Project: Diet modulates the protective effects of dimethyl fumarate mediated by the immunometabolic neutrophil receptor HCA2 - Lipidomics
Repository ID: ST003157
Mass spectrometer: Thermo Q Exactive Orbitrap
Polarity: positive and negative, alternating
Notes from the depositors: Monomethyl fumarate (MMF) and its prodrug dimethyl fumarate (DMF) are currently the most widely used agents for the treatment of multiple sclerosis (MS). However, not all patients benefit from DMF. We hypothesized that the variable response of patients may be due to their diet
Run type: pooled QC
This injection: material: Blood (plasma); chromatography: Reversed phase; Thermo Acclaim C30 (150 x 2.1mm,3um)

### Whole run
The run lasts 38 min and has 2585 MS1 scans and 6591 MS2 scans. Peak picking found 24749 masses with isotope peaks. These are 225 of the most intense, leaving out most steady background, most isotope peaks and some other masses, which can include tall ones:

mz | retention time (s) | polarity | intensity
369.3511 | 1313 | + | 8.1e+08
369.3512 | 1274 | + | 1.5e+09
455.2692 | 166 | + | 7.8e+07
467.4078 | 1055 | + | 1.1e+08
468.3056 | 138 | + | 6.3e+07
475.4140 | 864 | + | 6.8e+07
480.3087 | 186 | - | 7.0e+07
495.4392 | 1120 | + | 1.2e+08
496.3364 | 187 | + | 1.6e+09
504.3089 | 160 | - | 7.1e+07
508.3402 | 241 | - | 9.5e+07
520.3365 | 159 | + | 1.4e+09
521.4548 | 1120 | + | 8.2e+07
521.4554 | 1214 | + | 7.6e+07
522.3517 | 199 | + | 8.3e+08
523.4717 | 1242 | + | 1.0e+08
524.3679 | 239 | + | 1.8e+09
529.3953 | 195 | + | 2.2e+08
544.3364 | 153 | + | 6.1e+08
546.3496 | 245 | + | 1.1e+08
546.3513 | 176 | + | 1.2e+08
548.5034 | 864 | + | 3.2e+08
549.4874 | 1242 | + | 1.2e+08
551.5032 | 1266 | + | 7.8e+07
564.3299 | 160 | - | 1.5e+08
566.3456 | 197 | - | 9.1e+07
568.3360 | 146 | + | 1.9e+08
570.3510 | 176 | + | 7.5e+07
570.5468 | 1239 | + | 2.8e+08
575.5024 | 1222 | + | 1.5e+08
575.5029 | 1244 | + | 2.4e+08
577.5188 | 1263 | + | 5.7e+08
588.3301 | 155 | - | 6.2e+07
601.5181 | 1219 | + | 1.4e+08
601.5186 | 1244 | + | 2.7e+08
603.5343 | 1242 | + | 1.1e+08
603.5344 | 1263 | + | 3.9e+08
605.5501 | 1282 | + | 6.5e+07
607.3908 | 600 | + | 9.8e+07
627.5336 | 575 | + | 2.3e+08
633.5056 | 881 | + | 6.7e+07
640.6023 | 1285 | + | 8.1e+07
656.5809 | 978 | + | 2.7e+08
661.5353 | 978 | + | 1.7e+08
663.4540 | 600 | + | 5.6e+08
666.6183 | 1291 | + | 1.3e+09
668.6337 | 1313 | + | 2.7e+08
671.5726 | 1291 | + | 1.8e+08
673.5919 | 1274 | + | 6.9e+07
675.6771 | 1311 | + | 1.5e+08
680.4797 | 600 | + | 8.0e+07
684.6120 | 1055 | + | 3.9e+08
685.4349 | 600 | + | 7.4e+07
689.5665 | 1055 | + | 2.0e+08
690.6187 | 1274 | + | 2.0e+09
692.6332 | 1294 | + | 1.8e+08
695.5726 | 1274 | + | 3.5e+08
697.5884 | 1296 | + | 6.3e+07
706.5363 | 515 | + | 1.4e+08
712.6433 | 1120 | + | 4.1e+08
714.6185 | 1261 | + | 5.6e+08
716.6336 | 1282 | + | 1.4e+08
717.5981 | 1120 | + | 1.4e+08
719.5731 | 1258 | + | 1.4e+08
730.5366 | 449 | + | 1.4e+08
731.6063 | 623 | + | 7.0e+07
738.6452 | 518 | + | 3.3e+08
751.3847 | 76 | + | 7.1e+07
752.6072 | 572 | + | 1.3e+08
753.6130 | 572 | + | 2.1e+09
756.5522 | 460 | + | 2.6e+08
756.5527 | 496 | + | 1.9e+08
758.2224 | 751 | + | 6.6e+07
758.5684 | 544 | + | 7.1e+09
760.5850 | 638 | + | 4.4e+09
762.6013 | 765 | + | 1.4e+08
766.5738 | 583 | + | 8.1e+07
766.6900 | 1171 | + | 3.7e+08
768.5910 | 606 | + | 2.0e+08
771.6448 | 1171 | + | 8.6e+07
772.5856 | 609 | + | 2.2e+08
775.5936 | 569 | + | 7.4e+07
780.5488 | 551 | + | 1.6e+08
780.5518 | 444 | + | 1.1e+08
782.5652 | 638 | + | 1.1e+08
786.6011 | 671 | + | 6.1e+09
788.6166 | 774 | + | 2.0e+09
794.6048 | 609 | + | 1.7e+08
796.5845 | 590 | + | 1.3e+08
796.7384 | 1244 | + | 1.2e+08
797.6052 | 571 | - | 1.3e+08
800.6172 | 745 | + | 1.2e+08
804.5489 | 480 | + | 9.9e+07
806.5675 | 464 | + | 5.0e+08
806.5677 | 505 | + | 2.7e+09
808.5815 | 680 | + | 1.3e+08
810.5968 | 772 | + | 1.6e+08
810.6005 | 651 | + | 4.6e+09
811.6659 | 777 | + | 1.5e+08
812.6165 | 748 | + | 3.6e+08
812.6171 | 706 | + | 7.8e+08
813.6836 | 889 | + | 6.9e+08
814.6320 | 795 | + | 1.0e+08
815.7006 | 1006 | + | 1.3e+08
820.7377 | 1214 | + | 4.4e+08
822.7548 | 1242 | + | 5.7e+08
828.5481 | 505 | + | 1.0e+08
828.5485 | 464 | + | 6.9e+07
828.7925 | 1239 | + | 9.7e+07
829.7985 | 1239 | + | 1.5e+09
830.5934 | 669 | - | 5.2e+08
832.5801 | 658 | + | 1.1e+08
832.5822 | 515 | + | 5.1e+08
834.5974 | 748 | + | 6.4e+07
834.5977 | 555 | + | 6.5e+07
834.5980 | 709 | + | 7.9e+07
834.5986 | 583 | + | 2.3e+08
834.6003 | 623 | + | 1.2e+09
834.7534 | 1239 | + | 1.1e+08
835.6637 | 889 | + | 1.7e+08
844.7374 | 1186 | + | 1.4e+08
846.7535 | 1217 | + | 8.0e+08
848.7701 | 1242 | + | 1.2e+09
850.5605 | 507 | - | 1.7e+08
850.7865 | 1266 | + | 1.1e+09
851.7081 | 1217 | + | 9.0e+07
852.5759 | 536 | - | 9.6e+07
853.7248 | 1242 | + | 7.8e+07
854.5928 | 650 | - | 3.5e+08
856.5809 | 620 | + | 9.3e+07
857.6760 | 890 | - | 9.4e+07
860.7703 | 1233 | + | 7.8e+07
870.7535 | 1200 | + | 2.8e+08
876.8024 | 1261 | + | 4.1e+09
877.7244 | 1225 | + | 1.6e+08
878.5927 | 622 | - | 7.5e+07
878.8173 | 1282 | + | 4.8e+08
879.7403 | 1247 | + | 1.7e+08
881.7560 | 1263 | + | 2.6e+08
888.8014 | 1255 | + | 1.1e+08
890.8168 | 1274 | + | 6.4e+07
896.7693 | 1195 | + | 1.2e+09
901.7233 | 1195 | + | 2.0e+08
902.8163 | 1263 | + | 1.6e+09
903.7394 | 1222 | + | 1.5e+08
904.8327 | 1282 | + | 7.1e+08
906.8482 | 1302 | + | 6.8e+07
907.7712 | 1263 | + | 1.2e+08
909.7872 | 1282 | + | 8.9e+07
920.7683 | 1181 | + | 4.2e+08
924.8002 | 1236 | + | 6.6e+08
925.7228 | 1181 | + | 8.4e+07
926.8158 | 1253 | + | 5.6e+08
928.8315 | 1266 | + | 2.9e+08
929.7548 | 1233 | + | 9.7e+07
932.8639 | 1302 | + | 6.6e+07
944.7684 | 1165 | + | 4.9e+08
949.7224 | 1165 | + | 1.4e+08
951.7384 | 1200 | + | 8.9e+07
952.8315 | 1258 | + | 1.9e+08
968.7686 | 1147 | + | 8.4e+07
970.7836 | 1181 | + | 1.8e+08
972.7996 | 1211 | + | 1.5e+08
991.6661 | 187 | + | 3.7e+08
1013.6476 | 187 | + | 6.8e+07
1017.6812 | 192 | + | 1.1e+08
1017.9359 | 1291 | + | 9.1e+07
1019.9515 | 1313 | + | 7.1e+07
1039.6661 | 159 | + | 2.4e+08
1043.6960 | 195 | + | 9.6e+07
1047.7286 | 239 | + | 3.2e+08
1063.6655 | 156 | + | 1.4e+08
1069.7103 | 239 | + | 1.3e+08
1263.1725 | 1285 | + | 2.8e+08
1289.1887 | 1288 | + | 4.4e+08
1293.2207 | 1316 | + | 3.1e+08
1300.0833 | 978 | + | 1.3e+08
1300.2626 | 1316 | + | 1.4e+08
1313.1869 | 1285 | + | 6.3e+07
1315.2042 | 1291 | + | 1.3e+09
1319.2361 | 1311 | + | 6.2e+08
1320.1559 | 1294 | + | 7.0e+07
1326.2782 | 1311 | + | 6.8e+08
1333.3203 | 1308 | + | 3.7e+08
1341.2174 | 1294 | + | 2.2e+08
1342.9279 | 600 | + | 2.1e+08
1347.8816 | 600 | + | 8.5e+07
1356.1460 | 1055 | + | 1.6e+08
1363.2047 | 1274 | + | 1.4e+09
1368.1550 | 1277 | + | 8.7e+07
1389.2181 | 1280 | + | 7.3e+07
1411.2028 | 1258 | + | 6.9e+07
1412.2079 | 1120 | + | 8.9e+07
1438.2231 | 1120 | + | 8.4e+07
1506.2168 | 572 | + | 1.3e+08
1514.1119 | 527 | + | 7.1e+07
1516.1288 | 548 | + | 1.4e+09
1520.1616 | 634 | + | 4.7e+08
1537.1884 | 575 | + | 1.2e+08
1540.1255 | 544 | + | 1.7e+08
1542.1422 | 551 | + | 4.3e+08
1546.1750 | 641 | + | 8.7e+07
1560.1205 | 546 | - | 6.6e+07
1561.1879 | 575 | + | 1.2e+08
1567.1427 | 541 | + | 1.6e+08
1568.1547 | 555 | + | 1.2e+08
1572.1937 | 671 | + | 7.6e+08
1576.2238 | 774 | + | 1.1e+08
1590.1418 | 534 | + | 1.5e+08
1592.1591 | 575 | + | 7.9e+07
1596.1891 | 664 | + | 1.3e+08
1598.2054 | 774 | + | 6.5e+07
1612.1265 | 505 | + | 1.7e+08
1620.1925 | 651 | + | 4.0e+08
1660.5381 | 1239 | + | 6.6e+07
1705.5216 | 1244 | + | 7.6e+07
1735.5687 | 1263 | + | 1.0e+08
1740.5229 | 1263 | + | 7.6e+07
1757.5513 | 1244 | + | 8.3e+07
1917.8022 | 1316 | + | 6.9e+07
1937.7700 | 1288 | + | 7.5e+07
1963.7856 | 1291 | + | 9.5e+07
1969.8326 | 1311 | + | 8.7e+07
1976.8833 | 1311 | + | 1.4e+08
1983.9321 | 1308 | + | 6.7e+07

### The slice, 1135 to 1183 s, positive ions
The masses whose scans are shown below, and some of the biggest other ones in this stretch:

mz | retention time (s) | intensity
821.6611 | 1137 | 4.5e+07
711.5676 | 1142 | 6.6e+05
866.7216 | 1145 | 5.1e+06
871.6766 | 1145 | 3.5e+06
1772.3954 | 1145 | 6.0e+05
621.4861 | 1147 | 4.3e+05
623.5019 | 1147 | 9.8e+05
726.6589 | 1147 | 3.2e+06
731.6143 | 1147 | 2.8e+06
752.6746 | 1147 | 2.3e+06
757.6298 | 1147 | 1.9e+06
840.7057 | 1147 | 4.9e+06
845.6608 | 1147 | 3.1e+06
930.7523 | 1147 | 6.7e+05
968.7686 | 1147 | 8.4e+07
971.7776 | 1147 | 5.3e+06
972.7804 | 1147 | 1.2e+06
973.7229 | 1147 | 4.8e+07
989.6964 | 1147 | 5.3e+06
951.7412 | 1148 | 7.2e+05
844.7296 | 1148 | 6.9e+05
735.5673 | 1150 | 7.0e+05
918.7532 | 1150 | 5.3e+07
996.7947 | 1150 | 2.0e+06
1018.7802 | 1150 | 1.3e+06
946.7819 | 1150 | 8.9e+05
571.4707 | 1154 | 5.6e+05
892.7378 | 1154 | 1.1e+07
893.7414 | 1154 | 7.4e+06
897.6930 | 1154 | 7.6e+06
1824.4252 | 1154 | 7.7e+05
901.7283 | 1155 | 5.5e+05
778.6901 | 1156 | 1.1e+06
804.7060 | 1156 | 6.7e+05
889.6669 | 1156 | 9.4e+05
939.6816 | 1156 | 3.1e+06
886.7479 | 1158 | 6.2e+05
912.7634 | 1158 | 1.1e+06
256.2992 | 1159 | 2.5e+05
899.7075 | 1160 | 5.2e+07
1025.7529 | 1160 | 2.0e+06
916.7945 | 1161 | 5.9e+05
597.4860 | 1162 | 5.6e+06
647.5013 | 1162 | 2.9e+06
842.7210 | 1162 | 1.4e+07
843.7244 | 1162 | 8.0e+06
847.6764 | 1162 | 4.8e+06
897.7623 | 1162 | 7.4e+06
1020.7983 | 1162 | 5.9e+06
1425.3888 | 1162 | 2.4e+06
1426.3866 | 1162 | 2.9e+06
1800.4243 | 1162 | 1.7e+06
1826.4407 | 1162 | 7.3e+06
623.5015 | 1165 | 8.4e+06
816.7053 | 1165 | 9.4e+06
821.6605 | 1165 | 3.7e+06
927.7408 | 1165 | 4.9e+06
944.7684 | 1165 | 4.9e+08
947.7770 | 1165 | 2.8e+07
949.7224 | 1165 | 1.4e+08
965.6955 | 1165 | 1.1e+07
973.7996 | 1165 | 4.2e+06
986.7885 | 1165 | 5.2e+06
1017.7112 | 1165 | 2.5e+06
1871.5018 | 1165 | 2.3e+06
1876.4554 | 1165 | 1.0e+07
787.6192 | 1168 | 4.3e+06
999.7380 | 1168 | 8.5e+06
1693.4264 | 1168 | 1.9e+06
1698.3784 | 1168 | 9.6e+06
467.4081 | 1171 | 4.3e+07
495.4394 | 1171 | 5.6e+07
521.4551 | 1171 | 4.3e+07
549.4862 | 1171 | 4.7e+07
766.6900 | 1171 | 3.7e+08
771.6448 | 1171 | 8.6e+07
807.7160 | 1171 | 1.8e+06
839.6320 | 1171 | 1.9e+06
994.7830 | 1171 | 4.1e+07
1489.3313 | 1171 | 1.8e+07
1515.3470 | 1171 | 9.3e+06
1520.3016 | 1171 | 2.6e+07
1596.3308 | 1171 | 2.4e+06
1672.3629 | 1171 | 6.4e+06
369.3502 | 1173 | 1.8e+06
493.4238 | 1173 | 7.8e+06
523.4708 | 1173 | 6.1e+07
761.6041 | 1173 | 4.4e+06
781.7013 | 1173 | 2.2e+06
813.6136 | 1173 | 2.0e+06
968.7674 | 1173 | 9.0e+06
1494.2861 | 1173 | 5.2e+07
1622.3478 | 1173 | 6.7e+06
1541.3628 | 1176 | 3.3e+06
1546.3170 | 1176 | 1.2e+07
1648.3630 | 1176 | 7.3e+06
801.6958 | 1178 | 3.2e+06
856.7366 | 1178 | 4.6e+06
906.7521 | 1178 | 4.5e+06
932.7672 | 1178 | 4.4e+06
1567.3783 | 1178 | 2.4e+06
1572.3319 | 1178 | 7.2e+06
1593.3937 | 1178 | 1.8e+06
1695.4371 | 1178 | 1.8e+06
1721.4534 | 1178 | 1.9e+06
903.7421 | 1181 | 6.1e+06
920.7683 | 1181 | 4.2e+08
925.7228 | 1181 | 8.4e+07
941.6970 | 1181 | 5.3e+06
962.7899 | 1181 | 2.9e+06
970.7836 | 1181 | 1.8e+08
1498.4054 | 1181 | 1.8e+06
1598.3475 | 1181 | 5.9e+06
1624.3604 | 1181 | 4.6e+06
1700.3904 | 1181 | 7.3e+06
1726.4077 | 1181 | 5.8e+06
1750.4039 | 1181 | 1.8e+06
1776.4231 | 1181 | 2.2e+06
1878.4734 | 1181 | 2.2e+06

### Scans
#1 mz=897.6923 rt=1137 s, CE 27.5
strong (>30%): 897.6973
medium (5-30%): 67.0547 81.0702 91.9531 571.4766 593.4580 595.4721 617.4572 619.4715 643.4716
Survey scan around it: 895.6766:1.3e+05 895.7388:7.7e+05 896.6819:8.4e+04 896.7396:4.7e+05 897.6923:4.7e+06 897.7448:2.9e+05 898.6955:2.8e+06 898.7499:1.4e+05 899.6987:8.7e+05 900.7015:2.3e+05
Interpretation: Likely formula C57H94O6 ([M+Na]+, ion C57H94NaO6+). Confidence 0.92. Likely class: Glycerolipids.
Peaks:
67.0547 = C5H7+
81.0702 = C6H9+
571.4766 = C37H63O4+
897.6973 = C57H94NaO6+ (precursor)

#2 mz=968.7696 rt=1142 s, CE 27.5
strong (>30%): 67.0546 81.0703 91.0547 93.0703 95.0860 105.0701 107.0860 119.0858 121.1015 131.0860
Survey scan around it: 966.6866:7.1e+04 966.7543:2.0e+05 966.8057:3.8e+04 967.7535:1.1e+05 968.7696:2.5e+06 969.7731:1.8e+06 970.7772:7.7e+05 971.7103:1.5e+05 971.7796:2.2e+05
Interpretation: Likely formula C63H98O6 ([M+NH4]+, ion C63H102NO6+). Confidence 0.99. Likely class: Glycerolipids.
Peaks:
67.0546 = C5H7+
81.0703 = C6H9+
91.0547 = C7H7+
93.0703 = C7H9+
95.0860 = C7H11+
105.0701 = C8H9+
107.0860 = C8H11+
119.0858 = C9H11+
121.1015 = C9H13+
131.0860 = C10H11+

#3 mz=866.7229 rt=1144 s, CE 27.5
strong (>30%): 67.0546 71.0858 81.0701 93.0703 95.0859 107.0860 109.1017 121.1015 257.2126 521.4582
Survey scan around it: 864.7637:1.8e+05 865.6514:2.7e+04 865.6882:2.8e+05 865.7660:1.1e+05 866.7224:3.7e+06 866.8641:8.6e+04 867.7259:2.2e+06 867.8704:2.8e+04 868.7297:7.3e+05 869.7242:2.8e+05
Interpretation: Tentative composition C55H96NO6+.
Peaks:
67.0546 = C5H7+
71.0858 = C5H11+
81.0701 = C6H9+
93.0703 = C7H9+
95.0859 = C7H11+
107.0860 = C8H11+
109.1017 = C8H13+
121.1015 = C9H13+
257.2126 = C15H29O3+
521.4582 = C33H61O4+

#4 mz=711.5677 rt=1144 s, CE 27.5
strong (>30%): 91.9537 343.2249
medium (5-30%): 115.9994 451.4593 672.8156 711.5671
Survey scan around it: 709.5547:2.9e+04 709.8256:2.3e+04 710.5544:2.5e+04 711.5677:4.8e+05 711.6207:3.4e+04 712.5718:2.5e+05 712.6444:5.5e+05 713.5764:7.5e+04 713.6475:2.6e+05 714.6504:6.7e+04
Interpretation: Likely the lipid CE 20:4;O (C47H76O3, [M+Na]+). This scan alone may not settle the call. Confidence 0.74.
Peaks:
343.2249 = C20H32NaO3+
711.5671 = C47H76NaO3+ (precursor)

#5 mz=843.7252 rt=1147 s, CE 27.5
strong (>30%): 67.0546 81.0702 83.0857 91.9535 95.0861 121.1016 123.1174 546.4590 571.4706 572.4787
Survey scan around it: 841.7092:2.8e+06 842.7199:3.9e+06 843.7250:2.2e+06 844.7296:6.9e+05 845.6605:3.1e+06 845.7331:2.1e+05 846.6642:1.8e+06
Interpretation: The ion is C53H96NO6+. Confidence 0.97. Likely class: Glycerolipids. What was isolated is the M+1 isotope of that ion.

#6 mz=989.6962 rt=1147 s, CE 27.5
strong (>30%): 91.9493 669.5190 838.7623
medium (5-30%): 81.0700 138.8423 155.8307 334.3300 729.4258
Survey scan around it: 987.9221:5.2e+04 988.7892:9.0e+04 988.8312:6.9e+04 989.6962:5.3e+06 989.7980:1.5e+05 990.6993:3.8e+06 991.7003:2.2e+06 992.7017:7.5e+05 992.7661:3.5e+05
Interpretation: Appears at about the same time as scan 2, and together they fit one molecule, C63H98O6, as [M+NH4]+ there and [M+K]+ here. So this ion is probably C63H98KO6+.

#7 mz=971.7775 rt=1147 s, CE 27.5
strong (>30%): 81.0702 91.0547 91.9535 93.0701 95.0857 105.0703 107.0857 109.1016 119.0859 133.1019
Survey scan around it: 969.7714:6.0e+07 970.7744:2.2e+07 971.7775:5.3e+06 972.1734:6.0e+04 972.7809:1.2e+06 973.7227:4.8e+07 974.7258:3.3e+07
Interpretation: Low-mass fragments fit 133.1019 C10H13+, 119.0859 C9H11+, 109.1016 C8H13+, 107.0857 C8H11+, 105.0703 C8H9+, 95.0857 C7H11+, 93.0701 C7H9+, 91.0547 C7H7+, 81.0702 C6H9+.

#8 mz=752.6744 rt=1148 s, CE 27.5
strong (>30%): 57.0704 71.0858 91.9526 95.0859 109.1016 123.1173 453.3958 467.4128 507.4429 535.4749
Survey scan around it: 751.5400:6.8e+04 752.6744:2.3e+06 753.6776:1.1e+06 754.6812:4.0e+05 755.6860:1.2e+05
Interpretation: [M+NH4]+ of TG 43:1, C46H86O6 (rule-based lipid annotation).
Peaks:
57.0704 = C4H9+
71.0858 = C5H11+
95.0859 = C7H11+
109.1016 = C8H13+
123.1173 = C9H15+
453.3958 = C28H53O4+
467.4128 = C29H55O4+
507.4429 = C32H59O4+
535.4749 = C34H63O4+

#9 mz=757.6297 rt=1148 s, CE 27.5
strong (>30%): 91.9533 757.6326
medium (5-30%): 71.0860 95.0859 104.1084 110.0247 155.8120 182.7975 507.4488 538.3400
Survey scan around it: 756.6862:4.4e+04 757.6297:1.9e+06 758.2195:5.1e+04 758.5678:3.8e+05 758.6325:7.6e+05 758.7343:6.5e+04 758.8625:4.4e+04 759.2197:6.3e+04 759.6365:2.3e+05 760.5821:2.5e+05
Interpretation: Appears at about the same time as scan 8, and together they fit one molecule, C46H86O6, as [M+NH4]+ there and [M+Na]+ here. So this ion is probably C46H86NaO6+.

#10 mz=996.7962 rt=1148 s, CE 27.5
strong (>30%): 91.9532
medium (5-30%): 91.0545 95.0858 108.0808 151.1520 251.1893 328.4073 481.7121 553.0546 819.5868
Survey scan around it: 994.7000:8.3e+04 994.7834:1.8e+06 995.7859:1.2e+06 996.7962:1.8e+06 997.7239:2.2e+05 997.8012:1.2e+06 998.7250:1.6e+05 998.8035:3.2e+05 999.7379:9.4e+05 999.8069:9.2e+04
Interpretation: Tentative composition C65H104NO6+. What was isolated is the M+2 isotope of that ion.

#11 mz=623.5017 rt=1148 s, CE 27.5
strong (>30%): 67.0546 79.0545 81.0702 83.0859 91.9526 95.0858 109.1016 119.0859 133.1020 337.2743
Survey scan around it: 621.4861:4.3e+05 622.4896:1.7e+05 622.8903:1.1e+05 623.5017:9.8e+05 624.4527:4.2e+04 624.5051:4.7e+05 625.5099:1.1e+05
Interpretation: Tentative composition C41H67O4+.
Peaks:
67.0546 = C5H7+
79.0545 = C6H7+
81.0702 = C6H9+
83.0859 = C6H11+
95.0858 = C7H11+
109.1016 = C8H13+
119.0859 = C9H11+
133.1020 = C10H13+
337.2743 = C21H37O3+

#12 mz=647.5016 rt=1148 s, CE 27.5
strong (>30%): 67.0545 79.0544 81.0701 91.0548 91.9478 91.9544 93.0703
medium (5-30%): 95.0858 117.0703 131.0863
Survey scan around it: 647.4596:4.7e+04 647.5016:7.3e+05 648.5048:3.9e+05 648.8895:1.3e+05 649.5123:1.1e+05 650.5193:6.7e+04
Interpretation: Tentative composition C43H67O4+. This scan alone may not settle the call. Confidence 0.86.
Peaks:
67.0545 = C5H7+
79.0544 = C6H7+
81.0701 = C6H9+
91.0548 = C7H7+
93.0703 = C7H9+
95.0858 = C7H11+
117.0703 = C9H9+
131.0863 = C10H11+

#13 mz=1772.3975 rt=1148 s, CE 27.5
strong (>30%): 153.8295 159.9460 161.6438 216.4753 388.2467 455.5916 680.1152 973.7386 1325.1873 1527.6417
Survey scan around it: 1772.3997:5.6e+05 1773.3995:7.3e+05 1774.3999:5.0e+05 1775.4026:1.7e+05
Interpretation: The ion is C114H188NaO12+. This ion alone may not settle the call. Some main peaks are unassigned, so the spectrum may be mixed.

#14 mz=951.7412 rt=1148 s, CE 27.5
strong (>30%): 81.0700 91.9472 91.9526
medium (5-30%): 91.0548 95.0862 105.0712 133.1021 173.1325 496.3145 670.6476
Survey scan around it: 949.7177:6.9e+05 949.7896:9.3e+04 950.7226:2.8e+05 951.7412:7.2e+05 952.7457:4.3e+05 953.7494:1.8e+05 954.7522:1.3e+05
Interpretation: Tentative composition C63H99O6+. This ion alone may not settle the call. Confidence 0.75.
Peaks:
81.0700 = C6H9+
91.0548 = C7H7+
95.0862 = C7H11+
105.0712 = C8H9+
133.1021 = C10H13+
173.1325 = C13H17+

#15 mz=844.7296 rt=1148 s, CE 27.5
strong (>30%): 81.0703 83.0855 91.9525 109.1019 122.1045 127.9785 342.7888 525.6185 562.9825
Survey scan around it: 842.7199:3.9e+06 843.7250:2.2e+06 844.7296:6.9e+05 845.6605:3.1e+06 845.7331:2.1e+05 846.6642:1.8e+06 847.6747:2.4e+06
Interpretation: Tentative composition C53H96NO6+. What was isolated is the M+2 isotope of that ion.

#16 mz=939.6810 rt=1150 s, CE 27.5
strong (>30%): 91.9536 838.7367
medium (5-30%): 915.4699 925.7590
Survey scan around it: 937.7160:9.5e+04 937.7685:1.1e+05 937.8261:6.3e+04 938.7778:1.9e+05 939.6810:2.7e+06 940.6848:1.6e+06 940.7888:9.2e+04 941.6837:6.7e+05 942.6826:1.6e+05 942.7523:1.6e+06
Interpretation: Tentative composition C59H96KO6+. This ion alone may not settle the call. Some main peaks are unassigned, so the spectrum may be mixed.

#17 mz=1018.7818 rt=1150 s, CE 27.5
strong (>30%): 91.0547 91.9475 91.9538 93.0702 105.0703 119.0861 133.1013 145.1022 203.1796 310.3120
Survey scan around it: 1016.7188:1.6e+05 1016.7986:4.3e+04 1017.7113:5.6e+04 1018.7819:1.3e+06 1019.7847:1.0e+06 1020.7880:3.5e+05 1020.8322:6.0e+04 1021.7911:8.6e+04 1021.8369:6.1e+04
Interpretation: The ion is C67H104NO6+. This scan alone may not settle the call. Confidence 0.96.
Peaks:
91.0547 = C7H7+
93.0702 = C7H9+
105.0703 = C8H9+
119.0861 = C9H11+
133.1013 = C10H13+
145.1022 = C11H13+
203.1796 = C15H23+
310.3120 = C20H40NO+

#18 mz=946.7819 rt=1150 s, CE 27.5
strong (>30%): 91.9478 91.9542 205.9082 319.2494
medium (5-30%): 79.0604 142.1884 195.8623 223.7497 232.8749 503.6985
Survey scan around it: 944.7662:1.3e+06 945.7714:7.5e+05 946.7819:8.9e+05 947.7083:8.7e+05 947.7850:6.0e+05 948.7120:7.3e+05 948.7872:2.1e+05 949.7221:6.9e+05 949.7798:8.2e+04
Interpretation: Tentative composition C61H104NO6+. This scan alone may not settle the call. Some main peaks are unassigned, so the spectrum may be mixed.

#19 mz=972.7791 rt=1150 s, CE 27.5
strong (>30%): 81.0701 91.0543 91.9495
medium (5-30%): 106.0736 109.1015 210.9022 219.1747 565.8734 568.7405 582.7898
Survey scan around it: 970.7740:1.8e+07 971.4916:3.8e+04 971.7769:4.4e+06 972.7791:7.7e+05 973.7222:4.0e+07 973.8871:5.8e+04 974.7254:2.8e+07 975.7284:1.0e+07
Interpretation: Low-mass fragments fit 109.1015 C8H13+, 91.0543 C7H7+, 81.0701 C6H9+.

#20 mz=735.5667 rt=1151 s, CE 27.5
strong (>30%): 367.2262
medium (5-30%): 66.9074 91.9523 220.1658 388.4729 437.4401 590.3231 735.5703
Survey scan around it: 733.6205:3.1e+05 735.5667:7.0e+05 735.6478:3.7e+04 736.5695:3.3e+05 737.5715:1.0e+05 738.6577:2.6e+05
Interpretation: Tentative formulas, best first: C44H80O6P+, score 0.21.

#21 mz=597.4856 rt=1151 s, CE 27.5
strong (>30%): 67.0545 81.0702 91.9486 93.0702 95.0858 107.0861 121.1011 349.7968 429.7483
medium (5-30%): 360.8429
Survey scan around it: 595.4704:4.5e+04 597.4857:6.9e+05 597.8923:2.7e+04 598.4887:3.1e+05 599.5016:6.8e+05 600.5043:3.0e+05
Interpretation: Low-mass fragments fit 107.0861 C8H11+, 95.0858 C7H11+, 93.0702 C7H9+, 81.0702 C6H9+, 67.0545 C5H7+.

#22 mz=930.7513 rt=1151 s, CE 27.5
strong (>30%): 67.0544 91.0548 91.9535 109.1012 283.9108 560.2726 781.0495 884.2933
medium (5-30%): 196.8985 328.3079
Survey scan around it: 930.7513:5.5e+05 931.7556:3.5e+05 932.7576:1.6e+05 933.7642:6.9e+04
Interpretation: Tentative composition C60H100NO6+. This scan alone may not settle the call. Some main peaks are unassigned, so the spectrum may be mixed.

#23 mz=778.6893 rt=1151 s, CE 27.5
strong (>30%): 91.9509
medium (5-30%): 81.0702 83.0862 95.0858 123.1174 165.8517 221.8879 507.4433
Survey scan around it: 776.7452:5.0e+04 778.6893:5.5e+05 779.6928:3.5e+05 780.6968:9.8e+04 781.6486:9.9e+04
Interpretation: Tentative composition C48H92NO6+. Some main peaks are unassigned, so the spectrum may be mixed.

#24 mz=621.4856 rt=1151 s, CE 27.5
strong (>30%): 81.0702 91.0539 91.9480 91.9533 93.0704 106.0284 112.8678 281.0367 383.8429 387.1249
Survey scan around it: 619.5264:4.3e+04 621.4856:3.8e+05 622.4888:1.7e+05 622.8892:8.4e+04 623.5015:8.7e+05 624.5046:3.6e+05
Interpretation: Tentative composition C41H65O4+. This scan alone may not settle the call. Some main peaks are unassigned, so the spectrum may be mixed.

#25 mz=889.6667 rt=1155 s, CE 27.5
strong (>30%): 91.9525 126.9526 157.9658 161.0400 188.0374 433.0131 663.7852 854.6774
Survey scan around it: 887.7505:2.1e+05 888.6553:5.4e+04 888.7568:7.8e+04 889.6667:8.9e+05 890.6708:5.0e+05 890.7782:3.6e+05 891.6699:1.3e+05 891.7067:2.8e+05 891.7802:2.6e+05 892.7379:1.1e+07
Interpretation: The ion is C55H94KO6+. This ion alone may not settle the call. Some main peaks are unassigned, so the spectrum may be mixed.

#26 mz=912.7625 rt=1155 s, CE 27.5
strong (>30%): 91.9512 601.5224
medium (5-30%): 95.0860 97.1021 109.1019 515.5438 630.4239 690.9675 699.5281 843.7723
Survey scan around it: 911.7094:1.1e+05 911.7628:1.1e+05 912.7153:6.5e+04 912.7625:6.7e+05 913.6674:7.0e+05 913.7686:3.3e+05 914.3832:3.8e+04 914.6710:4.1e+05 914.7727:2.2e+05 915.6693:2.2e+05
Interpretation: Tentative composition C57H102NO7+.
Peaks:
95.0860 = C7H11+
97.1021 = C7H13+
109.1019 = C8H13+
601.5224 = C39H69O4+

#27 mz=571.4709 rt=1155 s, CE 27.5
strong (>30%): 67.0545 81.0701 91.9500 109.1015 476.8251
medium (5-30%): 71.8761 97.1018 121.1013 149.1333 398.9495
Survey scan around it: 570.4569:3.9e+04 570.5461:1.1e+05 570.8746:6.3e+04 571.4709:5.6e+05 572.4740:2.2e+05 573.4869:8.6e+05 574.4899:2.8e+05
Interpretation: The ion is C37H63O4+. This scan alone may not settle the call. Confidence 0.95.
Peaks:
67.0545 = C5H7+
81.0701 = C6H9+
97.1018 = C7H13+
109.1015 = C8H13+
121.1013 = C9H13+
149.1333 = C11H17+

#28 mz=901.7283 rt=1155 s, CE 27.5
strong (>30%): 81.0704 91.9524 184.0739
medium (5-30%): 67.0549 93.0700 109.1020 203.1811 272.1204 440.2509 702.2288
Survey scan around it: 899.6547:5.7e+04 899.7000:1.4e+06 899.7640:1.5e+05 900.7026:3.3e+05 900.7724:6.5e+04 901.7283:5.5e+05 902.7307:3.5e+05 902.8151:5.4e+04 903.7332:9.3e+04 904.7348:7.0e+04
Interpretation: Low-mass fragments fit 109.1020 C8H13+, 93.0700 C7H9+, 81.0704 C6H9+, 67.0549 C5H7+.

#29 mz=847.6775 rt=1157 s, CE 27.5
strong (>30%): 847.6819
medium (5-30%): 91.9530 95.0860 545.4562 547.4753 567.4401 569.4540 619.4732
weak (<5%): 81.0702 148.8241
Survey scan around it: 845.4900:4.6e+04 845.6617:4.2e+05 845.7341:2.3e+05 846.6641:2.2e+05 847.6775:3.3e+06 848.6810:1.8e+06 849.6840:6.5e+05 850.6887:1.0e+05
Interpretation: The ion is C53H92NaO6+. Confidence 0.96.
Peaks:
81.0702 = C6H9+
95.0860 = C7H11+
619.4732 = C39H64NaO4+
847.6819 = C53H92NaO6+ (precursor)

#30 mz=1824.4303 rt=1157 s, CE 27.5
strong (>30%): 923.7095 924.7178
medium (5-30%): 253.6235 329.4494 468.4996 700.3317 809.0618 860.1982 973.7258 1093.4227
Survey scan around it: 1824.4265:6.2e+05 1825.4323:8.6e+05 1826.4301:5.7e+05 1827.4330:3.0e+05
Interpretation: Tentative composition C118H192NaO12+. This ion alone may not settle the call. Some main peaks are unassigned, so the spectrum may be mixed.

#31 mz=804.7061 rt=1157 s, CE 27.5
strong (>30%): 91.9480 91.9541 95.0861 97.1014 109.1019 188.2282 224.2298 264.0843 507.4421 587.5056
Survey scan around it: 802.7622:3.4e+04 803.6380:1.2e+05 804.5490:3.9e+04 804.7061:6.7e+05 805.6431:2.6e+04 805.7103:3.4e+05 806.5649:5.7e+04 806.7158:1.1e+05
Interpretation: Tentative composition C50H94NO6+. This scan alone may not settle the call.

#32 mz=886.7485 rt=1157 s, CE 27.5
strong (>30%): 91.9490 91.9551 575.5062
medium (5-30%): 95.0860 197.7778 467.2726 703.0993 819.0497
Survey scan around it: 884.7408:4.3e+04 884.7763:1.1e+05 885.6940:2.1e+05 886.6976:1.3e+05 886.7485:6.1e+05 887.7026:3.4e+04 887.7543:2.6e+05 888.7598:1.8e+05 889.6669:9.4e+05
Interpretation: The ion is C55H100NO7+. This scan alone may not settle the call. Some main peaks are unassigned, so the spectrum may be mixed.

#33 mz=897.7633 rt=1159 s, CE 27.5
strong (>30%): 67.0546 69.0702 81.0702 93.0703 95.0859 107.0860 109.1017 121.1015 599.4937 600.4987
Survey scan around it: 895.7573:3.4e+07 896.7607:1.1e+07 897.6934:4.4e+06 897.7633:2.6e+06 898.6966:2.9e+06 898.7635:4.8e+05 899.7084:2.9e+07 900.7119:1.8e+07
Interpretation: The ion is C56H101N2O6+. This ion alone may not settle the call. Confidence 0.93.
Peaks:
67.0546 = C5H7+
69.0702 = C5H9+
81.0702 = C6H9+
93.0703 = C7H9+
95.0859 = C7H11+
107.0860 = C8H11+
109.1017 = C8H13+
121.1015 = C9H13+
600.4987 = C38H66NO4+

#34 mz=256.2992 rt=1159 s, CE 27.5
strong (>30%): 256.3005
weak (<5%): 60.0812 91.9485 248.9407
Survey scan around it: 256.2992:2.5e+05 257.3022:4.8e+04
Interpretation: The ion is C17H38N+.

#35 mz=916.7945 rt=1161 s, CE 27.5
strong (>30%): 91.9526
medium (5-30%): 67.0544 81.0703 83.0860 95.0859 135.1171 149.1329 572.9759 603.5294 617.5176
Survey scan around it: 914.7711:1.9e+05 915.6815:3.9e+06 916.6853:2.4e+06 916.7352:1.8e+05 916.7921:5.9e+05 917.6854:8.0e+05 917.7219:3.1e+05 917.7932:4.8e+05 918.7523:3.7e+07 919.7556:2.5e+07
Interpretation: Tentative composition C57H106NO7+. This scan alone may not settle the call. Some main peaks are unassigned, so the spectrum may be mixed. The spectrum may be mixed.

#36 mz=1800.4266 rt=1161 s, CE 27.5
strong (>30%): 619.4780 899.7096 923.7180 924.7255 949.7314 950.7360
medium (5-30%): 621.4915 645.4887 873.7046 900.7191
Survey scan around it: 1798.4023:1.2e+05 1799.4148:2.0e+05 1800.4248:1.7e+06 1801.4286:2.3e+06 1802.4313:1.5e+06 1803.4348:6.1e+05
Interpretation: Tentative composition C116H192NaO12+. This ion alone may not settle the call. Some main peaks are unassigned, so the spectrum may be mixed.

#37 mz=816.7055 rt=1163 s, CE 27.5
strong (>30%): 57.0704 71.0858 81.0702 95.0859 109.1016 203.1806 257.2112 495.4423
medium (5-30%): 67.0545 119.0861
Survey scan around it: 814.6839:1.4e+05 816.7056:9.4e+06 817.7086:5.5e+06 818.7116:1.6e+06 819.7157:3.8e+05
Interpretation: [M+NH4]+ of TG 48:4, C51H90O6 (rule-based lipid annotation). Only the total of carbons and double bonds is known.
Peaks:
57.0704 = C4H9+
67.0545 = C5H7+
71.0858 = C5H11+
81.0702 = C6H9+
95.0859 = C7H11+
109.1016 = C8H13+
119.0861 = C9H11+
203.1806 = C15H23+
257.2112 = C15H29O3+
495.4423 = C31H59O4+

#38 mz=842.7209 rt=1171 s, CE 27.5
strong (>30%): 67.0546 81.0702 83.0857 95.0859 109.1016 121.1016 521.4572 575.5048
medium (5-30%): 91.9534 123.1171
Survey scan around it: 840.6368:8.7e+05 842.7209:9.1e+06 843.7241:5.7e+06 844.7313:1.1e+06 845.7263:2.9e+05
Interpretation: Lipid: TG 50:5 (C53H92O6, [M+NH4]+).
Peaks:
67.0546 = C5H7+
81.0702 = C6H9+
83.0857 = C6H11+
95.0859 = C7H11+
109.1016 = C8H13+
121.1016 = C9H13+
123.1171 = C9H15+
521.4572 = C33H61O4+
575.5048 = C37H67O4+

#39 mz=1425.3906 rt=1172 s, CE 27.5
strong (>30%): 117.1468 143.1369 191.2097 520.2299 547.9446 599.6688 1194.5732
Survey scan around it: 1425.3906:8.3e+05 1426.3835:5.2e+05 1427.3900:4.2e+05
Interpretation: Reads as siloxane background ion. This scan alone may not settle the call. Confidence 0.93.

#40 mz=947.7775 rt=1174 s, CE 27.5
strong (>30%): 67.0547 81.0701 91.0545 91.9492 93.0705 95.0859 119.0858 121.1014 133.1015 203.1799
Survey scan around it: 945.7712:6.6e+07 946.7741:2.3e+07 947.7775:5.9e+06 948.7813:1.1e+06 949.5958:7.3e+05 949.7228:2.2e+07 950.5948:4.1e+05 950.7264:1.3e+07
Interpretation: The ion is C60H103N2O6+. This ion alone may not settle the call. Confidence 0.93.
Peaks:
67.0547 = C5H7+
81.0701 = C6H9+
91.0545 = C7H7+
93.0705 = C7H9+
95.0859 = C7H11+
119.0858 = C9H11+
121.1014 = C9H13+
133.1015 = C10H13+
203.1799 = C15H23+

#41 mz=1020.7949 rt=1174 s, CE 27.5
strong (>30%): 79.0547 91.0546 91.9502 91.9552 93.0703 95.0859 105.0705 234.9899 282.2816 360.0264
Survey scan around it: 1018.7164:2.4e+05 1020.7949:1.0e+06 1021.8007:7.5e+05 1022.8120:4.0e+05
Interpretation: Tentative composition C67H106NO6+. This scan alone may not settle the call. Confidence 0.84.
Peaks:
79.0547 = C6H7+
91.0546 = C7H7+
93.0703 = C7H9+
95.0859 = C7H11+
105.0705 = C8H9+
282.2816 = C18H36NO+

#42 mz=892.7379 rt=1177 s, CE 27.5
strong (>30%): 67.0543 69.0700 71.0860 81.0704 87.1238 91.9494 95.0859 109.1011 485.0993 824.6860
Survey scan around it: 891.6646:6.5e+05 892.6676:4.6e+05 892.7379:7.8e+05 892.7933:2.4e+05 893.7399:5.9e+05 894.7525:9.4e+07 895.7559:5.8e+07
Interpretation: This mass peaks at the same time as that of scan 1, and the two masses fit one molecule, C57H94O6, as [M+Na]+ there and [M+NH4]+ here. The ion is then C57H98NO6+.
Peaks:
67.0543 = C5H7+
69.0700 = C5H9+
71.0860 = C5H11+
81.0704 = C6H9+
95.0859 = C7H11+
109.1011 = C8H13+

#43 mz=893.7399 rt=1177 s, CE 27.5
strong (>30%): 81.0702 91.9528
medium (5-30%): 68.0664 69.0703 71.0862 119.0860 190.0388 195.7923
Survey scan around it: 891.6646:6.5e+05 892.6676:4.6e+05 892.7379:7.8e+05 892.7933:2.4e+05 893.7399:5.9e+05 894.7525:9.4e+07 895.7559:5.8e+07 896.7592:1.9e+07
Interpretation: Tentative composition C57H98NO6+. What was isolated is the M+1 isotope of that ion.

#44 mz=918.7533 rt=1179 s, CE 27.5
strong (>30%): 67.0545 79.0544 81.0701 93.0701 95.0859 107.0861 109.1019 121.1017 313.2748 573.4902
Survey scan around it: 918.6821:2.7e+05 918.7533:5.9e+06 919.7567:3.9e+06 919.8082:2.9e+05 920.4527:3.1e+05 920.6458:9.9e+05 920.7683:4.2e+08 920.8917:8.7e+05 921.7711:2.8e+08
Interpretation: Tentative composition C59H100NO6+.
Peaks:
67.0545 = C5H7+
79.0544 = C6H7+
81.0701 = C6H9+
93.0701 = C7H9+
95.0859 = C7H11+
107.0861 = C8H11+
109.1019 = C8H13+
121.1017 = C9H13+
313.2748 = C19H37O3+
573.4902 = C37H65O4+

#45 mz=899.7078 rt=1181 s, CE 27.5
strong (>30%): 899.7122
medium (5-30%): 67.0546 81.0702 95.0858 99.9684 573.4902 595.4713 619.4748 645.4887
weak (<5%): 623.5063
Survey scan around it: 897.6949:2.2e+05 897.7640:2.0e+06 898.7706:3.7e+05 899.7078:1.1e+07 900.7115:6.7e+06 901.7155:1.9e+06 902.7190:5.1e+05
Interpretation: Tentative composition C57H96NaO6+.
Peaks:
67.0546 = C5H7+
81.0702 = C6H9+
95.0858 = C7H11+
899.7122 = C57H96NaO6+ (precursor)

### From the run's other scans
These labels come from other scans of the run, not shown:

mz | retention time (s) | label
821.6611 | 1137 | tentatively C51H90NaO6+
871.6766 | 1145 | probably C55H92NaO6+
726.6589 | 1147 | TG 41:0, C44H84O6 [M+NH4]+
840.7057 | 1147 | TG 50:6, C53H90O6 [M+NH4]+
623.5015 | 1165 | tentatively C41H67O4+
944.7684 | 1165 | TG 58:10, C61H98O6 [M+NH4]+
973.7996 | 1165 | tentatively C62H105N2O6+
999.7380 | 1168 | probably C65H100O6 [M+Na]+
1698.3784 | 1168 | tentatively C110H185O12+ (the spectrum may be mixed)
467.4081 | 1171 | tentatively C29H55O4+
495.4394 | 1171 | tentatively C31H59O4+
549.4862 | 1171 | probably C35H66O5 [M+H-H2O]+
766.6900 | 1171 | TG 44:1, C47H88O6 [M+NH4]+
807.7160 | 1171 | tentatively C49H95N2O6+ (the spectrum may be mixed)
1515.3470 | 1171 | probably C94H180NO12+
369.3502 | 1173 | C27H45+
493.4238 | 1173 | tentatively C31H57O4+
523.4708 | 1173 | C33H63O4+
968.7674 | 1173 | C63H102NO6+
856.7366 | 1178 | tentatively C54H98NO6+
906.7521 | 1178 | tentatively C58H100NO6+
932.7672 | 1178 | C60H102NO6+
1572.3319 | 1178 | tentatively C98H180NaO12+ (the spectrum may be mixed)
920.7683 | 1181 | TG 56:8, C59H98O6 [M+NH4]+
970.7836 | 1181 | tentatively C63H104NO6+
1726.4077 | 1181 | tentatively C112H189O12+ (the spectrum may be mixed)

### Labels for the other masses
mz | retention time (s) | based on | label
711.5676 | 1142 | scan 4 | likely CE 20:4;O, C47H76O3 [M+Na]+
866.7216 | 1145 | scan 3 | tentatively C55H96NO6+
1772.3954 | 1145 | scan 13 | probably C114H188NaO12+ (the spectrum may be mixed)
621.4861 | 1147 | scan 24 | tentatively C41H65O4+ (the spectrum may be mixed)
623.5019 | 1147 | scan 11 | tentatively C41H67O4+
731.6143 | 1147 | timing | probably [M+Na]+ of the molecule that gives 726.6589 (TG 41:0)
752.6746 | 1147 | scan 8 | TG 43:1, C46H86O6 [M+NH4]+
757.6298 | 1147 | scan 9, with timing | probably [M+Na]+ of the molecule that gives 752.6746 (TG 43:1)
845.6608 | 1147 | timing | probably [M+Na]+ of the molecule that gives 840.7057 (TG 50:6)
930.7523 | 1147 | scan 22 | tentatively C60H100NO6+ (the spectrum may be mixed)
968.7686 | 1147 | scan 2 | probably C63H98O6 [M+NH4]+
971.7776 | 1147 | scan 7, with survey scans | probably an isotope peak of 968.7686
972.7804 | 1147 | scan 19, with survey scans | probably an isotope peak of 968.7686
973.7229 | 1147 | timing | probably [M+Na]+ of the molecule that gives 968.7686 (C63H98O6)
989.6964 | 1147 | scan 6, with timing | probably [M+K]+ of the molecule that gives 968.7686 (C63H98O6)
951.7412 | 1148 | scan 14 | tentatively C63H99O6+
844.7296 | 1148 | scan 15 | perhaps an isotope peak of C53H96NO6+
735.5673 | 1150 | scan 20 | no label
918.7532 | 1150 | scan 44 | tentatively C59H100NO6+
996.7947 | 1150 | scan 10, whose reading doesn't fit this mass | no label
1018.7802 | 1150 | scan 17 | probably C67H104NO6+
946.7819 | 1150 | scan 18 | tentatively C61H104NO6+ (the spectrum may be mixed)
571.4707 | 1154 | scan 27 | probably C37H63O4+
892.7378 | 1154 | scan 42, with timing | probably [M+NH4]+ of the molecule that gives 897.6930 (C57H94O6)
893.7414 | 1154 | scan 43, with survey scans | probably an isotope peak of 892.7378
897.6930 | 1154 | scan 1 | probably C57H94O6 [M+Na]+
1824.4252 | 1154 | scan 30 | tentatively C118H192NaO12+ (the spectrum may be mixed)
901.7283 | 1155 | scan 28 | no label
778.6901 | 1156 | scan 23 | tentatively C48H92NO6+ (the spectrum may be mixed)
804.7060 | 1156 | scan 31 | tentatively C50H94NO6+
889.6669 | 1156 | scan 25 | probably C55H94KO6+ (the spectrum may be mixed)
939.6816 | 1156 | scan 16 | tentatively C59H96KO6+ (the spectrum may be mixed)
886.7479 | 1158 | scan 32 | probably C55H100NO7+ (the spectrum may be mixed)
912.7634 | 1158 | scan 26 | tentatively C57H102NO7+
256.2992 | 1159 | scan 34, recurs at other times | probably C17H38N+ (perhaps background, or a peak's tail)
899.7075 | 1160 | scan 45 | tentatively C57H96NaO6+
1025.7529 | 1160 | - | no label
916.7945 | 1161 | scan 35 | tentatively C57H106NO7+ (the spectrum may be mixed)
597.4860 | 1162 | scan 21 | no label
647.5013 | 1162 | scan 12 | tentatively C43H67O4+
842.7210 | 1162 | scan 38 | TG 50:5, C53H92O6 [M+NH4]+
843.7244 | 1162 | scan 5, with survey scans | probably an isotope peak of 842.7210
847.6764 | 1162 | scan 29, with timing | probably [M+Na]+ of the molecule that gives 842.7210 (TG 50:5)
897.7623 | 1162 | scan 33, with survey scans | probably an isotope peak of 894.7526, and not the ion that its scan alone suggests
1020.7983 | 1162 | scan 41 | tentatively C67H106NO6+
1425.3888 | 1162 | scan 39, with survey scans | probably an isotope peak of 1424.3859
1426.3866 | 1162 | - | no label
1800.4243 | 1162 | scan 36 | tentatively C116H192NaO12+ (the spectrum may be mixed)
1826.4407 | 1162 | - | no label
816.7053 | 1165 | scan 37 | TG 48:4, C51H90O6 [M+NH4]+
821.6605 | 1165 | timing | probably [M+Na]+ of the molecule that gives 816.7053 (TG 48:4)
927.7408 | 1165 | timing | probably [M+H]+ of the molecule that gives 944.7684 (TG 58:10)
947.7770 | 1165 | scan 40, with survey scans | probably an isotope peak of 944.7684, and not the ion that its scan alone suggests
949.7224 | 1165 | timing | probably [M+Na]+ of the molecule that gives 944.7684 (TG 58:10)
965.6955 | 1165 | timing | probably [M+K]+ of the molecule that gives 944.7684 (TG 58:10)
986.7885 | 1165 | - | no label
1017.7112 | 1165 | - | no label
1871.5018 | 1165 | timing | probably [2M+NH4]+ of the molecule that gives 944.7684 (TG 58:10)
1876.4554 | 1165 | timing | probably [2M+Na]+ of the molecule that gives 944.7684 (TG 58:10)
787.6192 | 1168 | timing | probably [M+K]+ of the molecule that gives 766.6900 (TG 44:1)
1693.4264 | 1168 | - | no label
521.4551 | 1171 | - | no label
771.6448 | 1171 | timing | probably [M+Na]+ of the molecule that gives 766.6900 (TG 44:1)
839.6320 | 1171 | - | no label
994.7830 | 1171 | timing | probably [M+NH4]+ of the molecule that gives 999.7380 (C65H100O6)
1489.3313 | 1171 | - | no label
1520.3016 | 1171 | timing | probably [2M+Na]+ of the molecule that gives 766.6900 (TG 44:1)
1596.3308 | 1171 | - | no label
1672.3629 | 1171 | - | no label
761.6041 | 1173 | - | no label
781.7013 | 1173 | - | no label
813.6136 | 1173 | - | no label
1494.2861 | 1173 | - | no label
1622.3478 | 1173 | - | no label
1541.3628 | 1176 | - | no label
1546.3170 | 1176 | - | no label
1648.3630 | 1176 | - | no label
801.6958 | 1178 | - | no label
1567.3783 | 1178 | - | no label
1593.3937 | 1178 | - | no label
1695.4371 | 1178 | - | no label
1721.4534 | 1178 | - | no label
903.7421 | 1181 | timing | probably [M+H]+ of the molecule that gives 920.7683 (TG 56:8)
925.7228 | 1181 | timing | probably [M+Na]+ of the molecule that gives 920.7683 (TG 56:8)
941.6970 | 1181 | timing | probably [M+K]+ of the molecule that gives 920.7683 (TG 56:8)
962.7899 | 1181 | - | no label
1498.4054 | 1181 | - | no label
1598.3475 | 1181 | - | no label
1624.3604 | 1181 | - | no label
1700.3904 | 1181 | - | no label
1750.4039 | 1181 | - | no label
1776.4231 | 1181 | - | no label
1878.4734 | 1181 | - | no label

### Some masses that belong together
- At 1147 s, 2 masses probably come from one molecule, TG 43:1 (C46H86O6): 752.6746 [M+NH4]+ and 757.6298 [M+Na]+.
- At 1147 s, 2 masses probably come from one molecule, TG 50:6 (C53H90O6): 840.7057 [M+NH4]+ and 845.6608 [M+Na]+.
- At 1147 s, 2 masses probably come from one molecule, TG 41:0 (C44H84O6): 726.6589 [M+NH4]+ and 731.6143 [M+Na]+.
- At 1147 s, 3 masses probably come from one molecule, C63H98O6: 968.7686 [M+NH4]+, 973.7229 [M+Na]+ and 989.6964 [M+K]+.
- At 1154 s, 2 masses probably come from one molecule, C57H94O6: 897.6930 [M+Na]+ and 892.7378 [M+NH4]+.
- At 1162 s, 2 masses probably come from one molecule, TG 50:5 (C53H92O6): 842.7210 [M+NH4]+ and 847.6764 [M+Na]+.
- At 1165 s, 2 masses probably come from one molecule, TG 48:4 (C51H90O6): 816.7053 [M+NH4]+ and 821.6605 [M+Na]+.
- At 1165 s, 6 masses probably come from one molecule, TG 58:10 (C61H98O6): 944.7684 [M+NH4]+, 927.7408 [M+H]+, 949.7224 [M+Na]+, 965.6955 [M+K]+, 1876.4554 [2M+Na]+ and 1871.5018 [2M+NH4]+.
- At 1168 s, 2 masses probably come from one molecule, C65H100O6: 999.7380 [M+Na]+ and 994.7830 [M+NH4]+.
- At 1171 s, 4 masses probably come from one molecule, TG 44:1 (C47H88O6): 766.6900 [M+NH4]+, 771.6448 [M+Na]+, 787.6192 [M+K]+ and 1520.3016 [2M+Na]+.
- At 1181 s, 4 masses probably come from one molecule, TG 56:8 (C59H98O6): 920.7683 [M+NH4]+, 903.7421 [M+H]+, 925.7228 [M+Na]+ and 941.6970 [M+K]+.